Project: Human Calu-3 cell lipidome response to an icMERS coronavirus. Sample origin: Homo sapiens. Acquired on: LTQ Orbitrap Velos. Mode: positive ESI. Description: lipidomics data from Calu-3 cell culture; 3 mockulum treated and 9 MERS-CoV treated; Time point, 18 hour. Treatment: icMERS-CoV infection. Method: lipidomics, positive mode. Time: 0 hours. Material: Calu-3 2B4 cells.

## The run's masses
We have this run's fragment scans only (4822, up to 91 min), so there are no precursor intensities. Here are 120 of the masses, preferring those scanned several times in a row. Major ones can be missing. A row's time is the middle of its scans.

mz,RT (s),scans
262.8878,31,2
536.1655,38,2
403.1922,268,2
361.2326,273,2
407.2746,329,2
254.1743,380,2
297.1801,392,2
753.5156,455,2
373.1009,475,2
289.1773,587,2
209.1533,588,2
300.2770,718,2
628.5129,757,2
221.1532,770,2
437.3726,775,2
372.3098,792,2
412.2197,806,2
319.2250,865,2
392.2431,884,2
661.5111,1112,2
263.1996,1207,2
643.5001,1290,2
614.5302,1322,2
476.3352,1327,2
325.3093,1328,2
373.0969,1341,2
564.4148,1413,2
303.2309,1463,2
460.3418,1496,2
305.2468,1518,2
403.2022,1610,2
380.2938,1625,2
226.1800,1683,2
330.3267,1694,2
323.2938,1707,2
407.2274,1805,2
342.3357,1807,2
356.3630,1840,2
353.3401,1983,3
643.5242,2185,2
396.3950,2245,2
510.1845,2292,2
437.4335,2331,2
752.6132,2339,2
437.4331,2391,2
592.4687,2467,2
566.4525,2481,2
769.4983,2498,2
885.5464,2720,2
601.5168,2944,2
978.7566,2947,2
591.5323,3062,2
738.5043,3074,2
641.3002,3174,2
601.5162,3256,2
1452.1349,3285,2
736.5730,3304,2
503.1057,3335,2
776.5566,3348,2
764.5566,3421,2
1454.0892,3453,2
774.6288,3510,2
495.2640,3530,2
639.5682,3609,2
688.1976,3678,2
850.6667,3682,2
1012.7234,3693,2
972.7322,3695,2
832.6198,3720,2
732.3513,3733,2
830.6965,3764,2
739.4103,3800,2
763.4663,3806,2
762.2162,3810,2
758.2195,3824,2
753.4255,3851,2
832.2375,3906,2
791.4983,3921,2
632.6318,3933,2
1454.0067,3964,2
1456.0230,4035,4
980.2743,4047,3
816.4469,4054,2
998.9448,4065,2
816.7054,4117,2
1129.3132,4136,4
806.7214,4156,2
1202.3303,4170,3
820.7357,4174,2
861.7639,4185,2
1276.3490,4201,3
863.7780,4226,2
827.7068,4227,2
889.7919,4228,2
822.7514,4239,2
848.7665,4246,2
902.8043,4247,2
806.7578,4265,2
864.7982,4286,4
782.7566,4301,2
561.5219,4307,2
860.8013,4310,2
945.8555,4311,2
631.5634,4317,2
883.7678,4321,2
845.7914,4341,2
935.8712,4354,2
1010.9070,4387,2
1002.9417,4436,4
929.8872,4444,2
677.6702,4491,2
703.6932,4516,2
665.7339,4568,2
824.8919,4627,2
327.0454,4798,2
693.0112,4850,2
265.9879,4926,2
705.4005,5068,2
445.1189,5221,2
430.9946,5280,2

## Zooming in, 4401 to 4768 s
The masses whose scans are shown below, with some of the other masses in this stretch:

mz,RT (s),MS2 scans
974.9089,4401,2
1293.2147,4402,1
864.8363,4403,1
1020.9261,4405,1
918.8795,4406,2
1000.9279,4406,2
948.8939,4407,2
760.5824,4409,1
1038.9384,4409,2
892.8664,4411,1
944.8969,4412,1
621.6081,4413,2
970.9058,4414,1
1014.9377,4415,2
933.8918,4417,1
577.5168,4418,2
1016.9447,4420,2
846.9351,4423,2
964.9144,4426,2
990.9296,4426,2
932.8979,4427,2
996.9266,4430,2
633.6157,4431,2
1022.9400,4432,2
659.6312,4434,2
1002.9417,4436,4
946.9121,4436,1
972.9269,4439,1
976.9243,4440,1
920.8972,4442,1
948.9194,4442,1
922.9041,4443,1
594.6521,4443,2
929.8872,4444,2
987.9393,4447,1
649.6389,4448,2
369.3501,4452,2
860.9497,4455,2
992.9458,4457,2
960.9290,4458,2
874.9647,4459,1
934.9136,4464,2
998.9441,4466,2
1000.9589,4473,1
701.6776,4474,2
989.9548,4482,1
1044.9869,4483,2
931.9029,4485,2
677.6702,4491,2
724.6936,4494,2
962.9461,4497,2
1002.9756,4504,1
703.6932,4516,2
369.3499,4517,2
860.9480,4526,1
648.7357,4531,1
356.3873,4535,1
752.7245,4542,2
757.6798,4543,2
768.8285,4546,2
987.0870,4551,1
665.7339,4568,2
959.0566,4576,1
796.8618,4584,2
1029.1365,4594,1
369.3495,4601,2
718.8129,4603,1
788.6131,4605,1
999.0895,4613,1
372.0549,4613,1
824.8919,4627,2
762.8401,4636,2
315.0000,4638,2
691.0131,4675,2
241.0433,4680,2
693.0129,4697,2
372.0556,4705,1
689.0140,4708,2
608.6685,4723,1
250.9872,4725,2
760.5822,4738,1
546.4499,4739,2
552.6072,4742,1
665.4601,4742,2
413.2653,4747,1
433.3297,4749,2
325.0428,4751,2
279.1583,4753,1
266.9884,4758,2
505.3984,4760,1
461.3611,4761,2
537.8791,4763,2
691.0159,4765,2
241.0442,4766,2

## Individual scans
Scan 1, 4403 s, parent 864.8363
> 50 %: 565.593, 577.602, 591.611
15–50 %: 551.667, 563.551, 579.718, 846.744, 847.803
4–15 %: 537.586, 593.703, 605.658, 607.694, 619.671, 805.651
Tentative composition C55H110NO5+.

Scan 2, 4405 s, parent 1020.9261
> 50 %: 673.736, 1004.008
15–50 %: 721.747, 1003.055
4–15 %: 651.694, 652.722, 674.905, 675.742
Tentative composition C67H122NO5+. A better scan would help confirm this.

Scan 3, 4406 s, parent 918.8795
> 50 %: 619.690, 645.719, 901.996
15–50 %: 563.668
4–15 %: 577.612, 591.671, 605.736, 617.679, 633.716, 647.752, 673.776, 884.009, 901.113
Tentative composition C59H116NO5+. A better scan would help confirm this.

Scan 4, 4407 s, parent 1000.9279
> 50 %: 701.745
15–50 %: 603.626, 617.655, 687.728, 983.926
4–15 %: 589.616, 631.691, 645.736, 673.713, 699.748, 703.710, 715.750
Ion formula C64H122NO6+; adduct and structure open. A better scan would help confirm this.

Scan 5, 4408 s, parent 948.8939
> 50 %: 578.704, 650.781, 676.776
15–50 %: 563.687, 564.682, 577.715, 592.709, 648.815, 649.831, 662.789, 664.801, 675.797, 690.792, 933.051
Tentative composition C60H118NO6+.

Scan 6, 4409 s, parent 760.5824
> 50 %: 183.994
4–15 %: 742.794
Likely the lipid PC 34:1 (C42H82NO8P, [M+H]+). Confidence 0.74.

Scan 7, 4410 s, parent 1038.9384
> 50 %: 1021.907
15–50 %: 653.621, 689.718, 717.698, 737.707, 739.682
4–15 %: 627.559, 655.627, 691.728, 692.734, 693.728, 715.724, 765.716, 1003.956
Tentative composition C67H124NO6+. Confidence 0.77. Likely class: Glycerolipids.
Fragment ions:
653.621 C45H81O2+
689.718 C47H93O2+
693.728 C50H93+
737.707 C50H91NO2+•
739.682 C46H91O6+
765.716 C52H93O3+

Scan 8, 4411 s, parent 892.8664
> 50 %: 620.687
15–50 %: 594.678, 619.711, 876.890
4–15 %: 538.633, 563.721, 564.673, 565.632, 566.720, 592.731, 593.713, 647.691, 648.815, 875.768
Tentative composition C57H114NO5+.

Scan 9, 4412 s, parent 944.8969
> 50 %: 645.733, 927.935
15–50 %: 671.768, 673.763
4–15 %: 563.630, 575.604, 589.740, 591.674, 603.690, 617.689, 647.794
Tentative composition C61H118NO5+. A better scan would help confirm this.

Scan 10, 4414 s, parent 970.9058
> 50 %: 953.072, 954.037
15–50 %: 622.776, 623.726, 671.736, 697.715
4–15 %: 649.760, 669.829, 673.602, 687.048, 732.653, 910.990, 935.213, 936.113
Tentative composition C63H118NO5+. What was isolated is the M+2 isotope of that ion.

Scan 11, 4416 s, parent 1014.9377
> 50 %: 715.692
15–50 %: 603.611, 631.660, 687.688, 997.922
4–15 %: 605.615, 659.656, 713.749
Ion formula C65H124NO6+; adduct and structure open. A better scan would help confirm this.

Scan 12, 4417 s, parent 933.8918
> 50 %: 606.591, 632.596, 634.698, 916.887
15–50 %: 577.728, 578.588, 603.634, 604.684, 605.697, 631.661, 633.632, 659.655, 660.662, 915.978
Tentative composition C59H117N2O5+. A better scan would help confirm this. Confidence 0.75.
Fragment ions:
578.588 C38H76NO2+
605.697 C43H89+
632.596 C41H78NO3+
633.632 C41H81N2O2+
660.662 C44H86NO2+

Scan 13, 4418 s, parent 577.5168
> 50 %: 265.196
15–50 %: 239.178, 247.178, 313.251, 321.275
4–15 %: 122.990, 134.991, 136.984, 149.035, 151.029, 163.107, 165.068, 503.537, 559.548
Tentative composition C37H69O4+. A better scan would help confirm this.

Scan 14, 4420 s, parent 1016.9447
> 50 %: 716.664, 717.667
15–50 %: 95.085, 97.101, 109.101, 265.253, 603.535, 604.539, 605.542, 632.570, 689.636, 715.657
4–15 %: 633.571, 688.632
Tentative composition C65H124NO6+. What was isolated is the M+2 isotope of that ion.

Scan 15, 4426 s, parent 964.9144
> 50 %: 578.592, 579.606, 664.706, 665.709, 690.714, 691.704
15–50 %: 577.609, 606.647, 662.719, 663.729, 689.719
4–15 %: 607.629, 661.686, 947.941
Tentative composition C61H120NO6+. What was isolated is the M+2 isotope of that ion.

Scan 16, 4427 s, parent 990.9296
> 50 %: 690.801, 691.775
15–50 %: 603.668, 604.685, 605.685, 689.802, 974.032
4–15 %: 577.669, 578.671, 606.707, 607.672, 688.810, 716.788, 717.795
Tentative composition C63H122NO6+. What was isolated is the M+2 isotope of that ion.

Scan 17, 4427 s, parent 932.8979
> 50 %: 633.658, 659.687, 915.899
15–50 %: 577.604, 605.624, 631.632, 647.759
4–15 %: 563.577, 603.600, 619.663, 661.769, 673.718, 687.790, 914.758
Ion C60H118NO5+, likely [M+H]+ of C60H117NO5; structure open.

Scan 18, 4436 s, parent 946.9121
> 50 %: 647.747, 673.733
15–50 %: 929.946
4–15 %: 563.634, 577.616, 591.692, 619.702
Tentative composition C61H120NO5+. A better scan would help confirm this.

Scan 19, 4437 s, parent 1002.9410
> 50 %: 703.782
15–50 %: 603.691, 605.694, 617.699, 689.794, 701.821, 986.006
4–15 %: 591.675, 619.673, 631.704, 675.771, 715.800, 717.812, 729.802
Tentative composition C64H124NO6+.

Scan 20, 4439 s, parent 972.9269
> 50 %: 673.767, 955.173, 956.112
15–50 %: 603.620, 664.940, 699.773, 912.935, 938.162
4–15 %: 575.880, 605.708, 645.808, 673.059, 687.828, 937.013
Tentative composition C63H122NO5+. A better scan would help confirm this.

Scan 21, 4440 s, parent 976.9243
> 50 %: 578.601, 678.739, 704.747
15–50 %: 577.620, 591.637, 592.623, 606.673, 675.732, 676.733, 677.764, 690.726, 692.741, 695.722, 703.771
Tentative composition C62H122NO6+.

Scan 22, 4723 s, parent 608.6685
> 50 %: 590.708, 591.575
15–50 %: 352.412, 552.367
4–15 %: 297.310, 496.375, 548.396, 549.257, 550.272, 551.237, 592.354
Tentative composition C41H86NO+. A better scan would help confirm this.

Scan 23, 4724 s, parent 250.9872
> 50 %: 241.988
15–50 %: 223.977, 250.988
Reads as inorganic or metal-containing ion. Confidence 0.80.

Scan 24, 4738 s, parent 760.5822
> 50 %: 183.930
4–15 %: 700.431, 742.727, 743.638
Tentative composition C42H83NO8P+. Some main peaks are unassigned, so the spectrum may be mixed.

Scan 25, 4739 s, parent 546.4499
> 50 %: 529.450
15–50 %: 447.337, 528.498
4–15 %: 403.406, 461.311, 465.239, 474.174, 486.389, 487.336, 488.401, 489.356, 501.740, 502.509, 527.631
Tentative composition C34H60NO4+.

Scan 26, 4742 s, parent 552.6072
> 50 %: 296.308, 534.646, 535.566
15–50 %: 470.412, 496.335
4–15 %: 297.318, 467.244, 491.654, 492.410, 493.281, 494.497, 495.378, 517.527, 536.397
Tentative composition C37H78NO+.

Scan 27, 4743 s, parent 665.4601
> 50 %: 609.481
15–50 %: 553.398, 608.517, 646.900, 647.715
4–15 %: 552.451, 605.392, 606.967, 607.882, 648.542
Tentative composition C42H64O4P+. What was isolated is the M+2 isotope of that ion.

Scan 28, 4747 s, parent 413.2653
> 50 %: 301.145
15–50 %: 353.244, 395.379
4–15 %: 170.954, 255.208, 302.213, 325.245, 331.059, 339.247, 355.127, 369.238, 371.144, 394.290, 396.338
Tentative composition C24H38NaO4+. Some main peaks are unassigned, so the spectrum may be mixed.

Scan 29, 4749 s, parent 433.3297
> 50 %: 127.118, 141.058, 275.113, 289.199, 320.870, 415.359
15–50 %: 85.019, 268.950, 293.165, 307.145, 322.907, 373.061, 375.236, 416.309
Tentative composition C27H45O4+. A better scan would help confirm this. Some main peaks are unassigned, so the spectrum may be mixed.

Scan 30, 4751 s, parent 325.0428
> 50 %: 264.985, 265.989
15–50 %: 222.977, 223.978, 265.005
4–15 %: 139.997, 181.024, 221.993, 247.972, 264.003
Likely calcium adduct ion: CaC16H15NO2S+. Confidence 0.63.

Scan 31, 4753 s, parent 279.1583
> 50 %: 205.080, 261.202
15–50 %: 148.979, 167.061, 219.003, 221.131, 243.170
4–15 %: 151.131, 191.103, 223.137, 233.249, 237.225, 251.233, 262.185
Ion formula C16H23O4+; adduct and structure open. A better scan would help confirm this. Some main peaks are unassigned, so the spectrum may be mixed.

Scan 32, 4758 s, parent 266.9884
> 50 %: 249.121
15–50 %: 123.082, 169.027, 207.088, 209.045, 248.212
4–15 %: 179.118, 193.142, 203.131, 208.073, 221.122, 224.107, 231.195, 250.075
Reads as inorganic or metal-containing ion. A better scan would help confirm this. Confidence 0.78.

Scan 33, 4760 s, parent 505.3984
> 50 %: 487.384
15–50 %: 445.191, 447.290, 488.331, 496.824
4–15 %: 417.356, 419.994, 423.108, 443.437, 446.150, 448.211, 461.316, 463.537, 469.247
Tentative composition C30H53N2O4+. A better scan would help confirm this.

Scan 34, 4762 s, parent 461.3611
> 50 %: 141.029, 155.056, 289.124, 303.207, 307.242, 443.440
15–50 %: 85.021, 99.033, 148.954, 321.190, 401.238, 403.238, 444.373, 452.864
Tentative composition C29H49O4+. A better scan would help confirm this. Some main peaks are unassigned, so the spectrum may be mixed.

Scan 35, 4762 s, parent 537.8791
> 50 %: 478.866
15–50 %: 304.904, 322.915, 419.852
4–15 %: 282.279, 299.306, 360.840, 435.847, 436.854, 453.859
Reads as inorganic or metal-containing ion. Confidence 0.80.

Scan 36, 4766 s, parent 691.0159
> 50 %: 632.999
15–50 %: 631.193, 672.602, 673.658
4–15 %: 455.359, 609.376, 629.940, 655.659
Reads as inorganic or metal-containing ion. A better scan would help confirm this. Confidence 0.78.

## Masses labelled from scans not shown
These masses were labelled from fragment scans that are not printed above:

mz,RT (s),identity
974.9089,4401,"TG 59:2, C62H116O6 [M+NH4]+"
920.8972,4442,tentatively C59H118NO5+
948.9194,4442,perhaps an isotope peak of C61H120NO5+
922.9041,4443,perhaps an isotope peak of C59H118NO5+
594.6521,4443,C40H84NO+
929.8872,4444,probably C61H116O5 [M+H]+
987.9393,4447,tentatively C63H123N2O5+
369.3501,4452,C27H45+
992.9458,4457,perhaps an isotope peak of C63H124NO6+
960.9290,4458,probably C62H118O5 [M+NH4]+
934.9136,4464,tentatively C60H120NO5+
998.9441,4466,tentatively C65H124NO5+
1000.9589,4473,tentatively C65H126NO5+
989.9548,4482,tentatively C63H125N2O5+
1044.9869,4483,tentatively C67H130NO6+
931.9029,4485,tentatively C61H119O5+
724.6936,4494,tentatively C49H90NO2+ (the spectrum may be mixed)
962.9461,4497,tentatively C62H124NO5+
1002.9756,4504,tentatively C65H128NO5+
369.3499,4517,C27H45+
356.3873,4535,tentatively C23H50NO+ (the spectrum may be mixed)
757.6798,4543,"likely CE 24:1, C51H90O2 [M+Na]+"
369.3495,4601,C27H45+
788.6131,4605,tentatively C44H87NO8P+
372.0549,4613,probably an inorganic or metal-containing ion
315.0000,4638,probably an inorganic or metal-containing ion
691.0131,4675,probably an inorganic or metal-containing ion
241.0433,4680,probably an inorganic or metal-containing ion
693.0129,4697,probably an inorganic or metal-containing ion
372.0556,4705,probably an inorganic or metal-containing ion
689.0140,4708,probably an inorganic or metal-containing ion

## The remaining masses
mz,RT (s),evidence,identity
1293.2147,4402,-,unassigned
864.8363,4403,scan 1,tentatively C55H110NO5+
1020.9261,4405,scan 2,tentatively C67H122NO5+
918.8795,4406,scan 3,tentatively C59H116NO5+
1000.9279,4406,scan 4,probably C64H122NO6+
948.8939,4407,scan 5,tentatively C60H118NO6+
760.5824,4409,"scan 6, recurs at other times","likely PC 34:1, C42H82NO8P [M+H]+ (perhaps background, or a peak's tail)"
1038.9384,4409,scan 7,tentatively C67H124NO6+
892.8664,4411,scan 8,tentatively C57H114NO5+
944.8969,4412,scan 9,tentatively C61H118NO5+
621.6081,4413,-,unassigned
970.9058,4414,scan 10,perhaps an isotope peak of C63H118NO5+
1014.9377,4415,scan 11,probably C65H124NO6+
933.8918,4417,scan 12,tentatively C59H117N2O5+
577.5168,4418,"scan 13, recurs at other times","tentatively C37H69O4+ (perhaps background, or a peak's tail)"
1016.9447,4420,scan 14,perhaps an isotope peak of C65H124NO6+
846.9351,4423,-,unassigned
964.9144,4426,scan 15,perhaps an isotope peak of C61H120NO6+
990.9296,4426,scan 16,perhaps an isotope peak of C63H122NO6+
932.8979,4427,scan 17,probably C60H117NO5 [M+H]+
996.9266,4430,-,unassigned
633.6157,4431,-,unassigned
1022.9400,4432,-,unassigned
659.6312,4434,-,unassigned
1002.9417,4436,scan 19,tentatively C64H124NO6+
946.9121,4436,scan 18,tentatively C61H120NO5+
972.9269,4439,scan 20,tentatively C63H122NO5+
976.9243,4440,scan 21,tentatively C62H122NO6+
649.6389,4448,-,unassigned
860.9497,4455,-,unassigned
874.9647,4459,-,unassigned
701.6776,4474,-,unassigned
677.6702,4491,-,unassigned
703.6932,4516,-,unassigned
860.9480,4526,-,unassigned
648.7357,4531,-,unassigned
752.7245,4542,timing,probably [M+NH4]+ of the molecule that gives 757.6798 (likely CE 24:1)
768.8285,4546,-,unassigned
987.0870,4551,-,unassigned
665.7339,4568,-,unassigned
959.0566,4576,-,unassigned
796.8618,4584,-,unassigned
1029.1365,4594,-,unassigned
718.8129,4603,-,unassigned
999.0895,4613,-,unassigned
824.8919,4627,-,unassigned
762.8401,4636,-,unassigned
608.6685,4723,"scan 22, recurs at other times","tentatively C41H86NO+ (perhaps background, or a peak's tail)"
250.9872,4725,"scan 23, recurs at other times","probably an inorganic or metal-containing ion (perhaps background, or a peak's tail)"
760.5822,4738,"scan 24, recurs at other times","tentatively C42H83NO8P+ (the spectrum may be mixed) (perhaps background, or a peak's tail)"
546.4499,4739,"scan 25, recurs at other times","tentatively C34H60NO4+ (perhaps background, or a peak's tail)"
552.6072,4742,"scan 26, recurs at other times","tentatively C37H78NO+ (perhaps background, or a peak's tail)"
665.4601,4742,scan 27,perhaps an isotope peak of C42H64O4P+
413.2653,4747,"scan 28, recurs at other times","tentatively C24H38NaO4+ (the spectrum may be mixed) (perhaps background, or a peak's tail)"
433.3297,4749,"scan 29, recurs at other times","tentatively C27H45O4+ (the spectrum may be mixed) (perhaps background, or a peak's tail)"
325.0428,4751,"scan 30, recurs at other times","probably a calcium adduct ion (perhaps background, or a peak's tail)"
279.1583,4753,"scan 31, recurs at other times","probably C16H23O4+ (the spectrum may be mixed) (perhaps background, or a peak's tail)"
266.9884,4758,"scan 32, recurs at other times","probably an inorganic or metal-containing ion (perhaps background, or a peak's tail)"
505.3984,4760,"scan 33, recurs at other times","tentatively C30H53N2O4+ (perhaps background, or a peak's tail)"
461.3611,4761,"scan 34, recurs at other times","tentatively C29H49O4+ (the spectrum may be mixed) (perhaps background, or a peak's tail)"
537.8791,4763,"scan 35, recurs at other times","probably an inorganic or metal-containing ion (perhaps background, or a peak's tail)"
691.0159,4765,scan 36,probably an inorganic or metal-containing ion
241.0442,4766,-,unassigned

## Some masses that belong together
- At 4543 s, 2 masses probably come from one molecule, likely CE 24:1 (C51H90O2): 757.6798 [M+Na]+ and 752.7245 [M+NH4]+.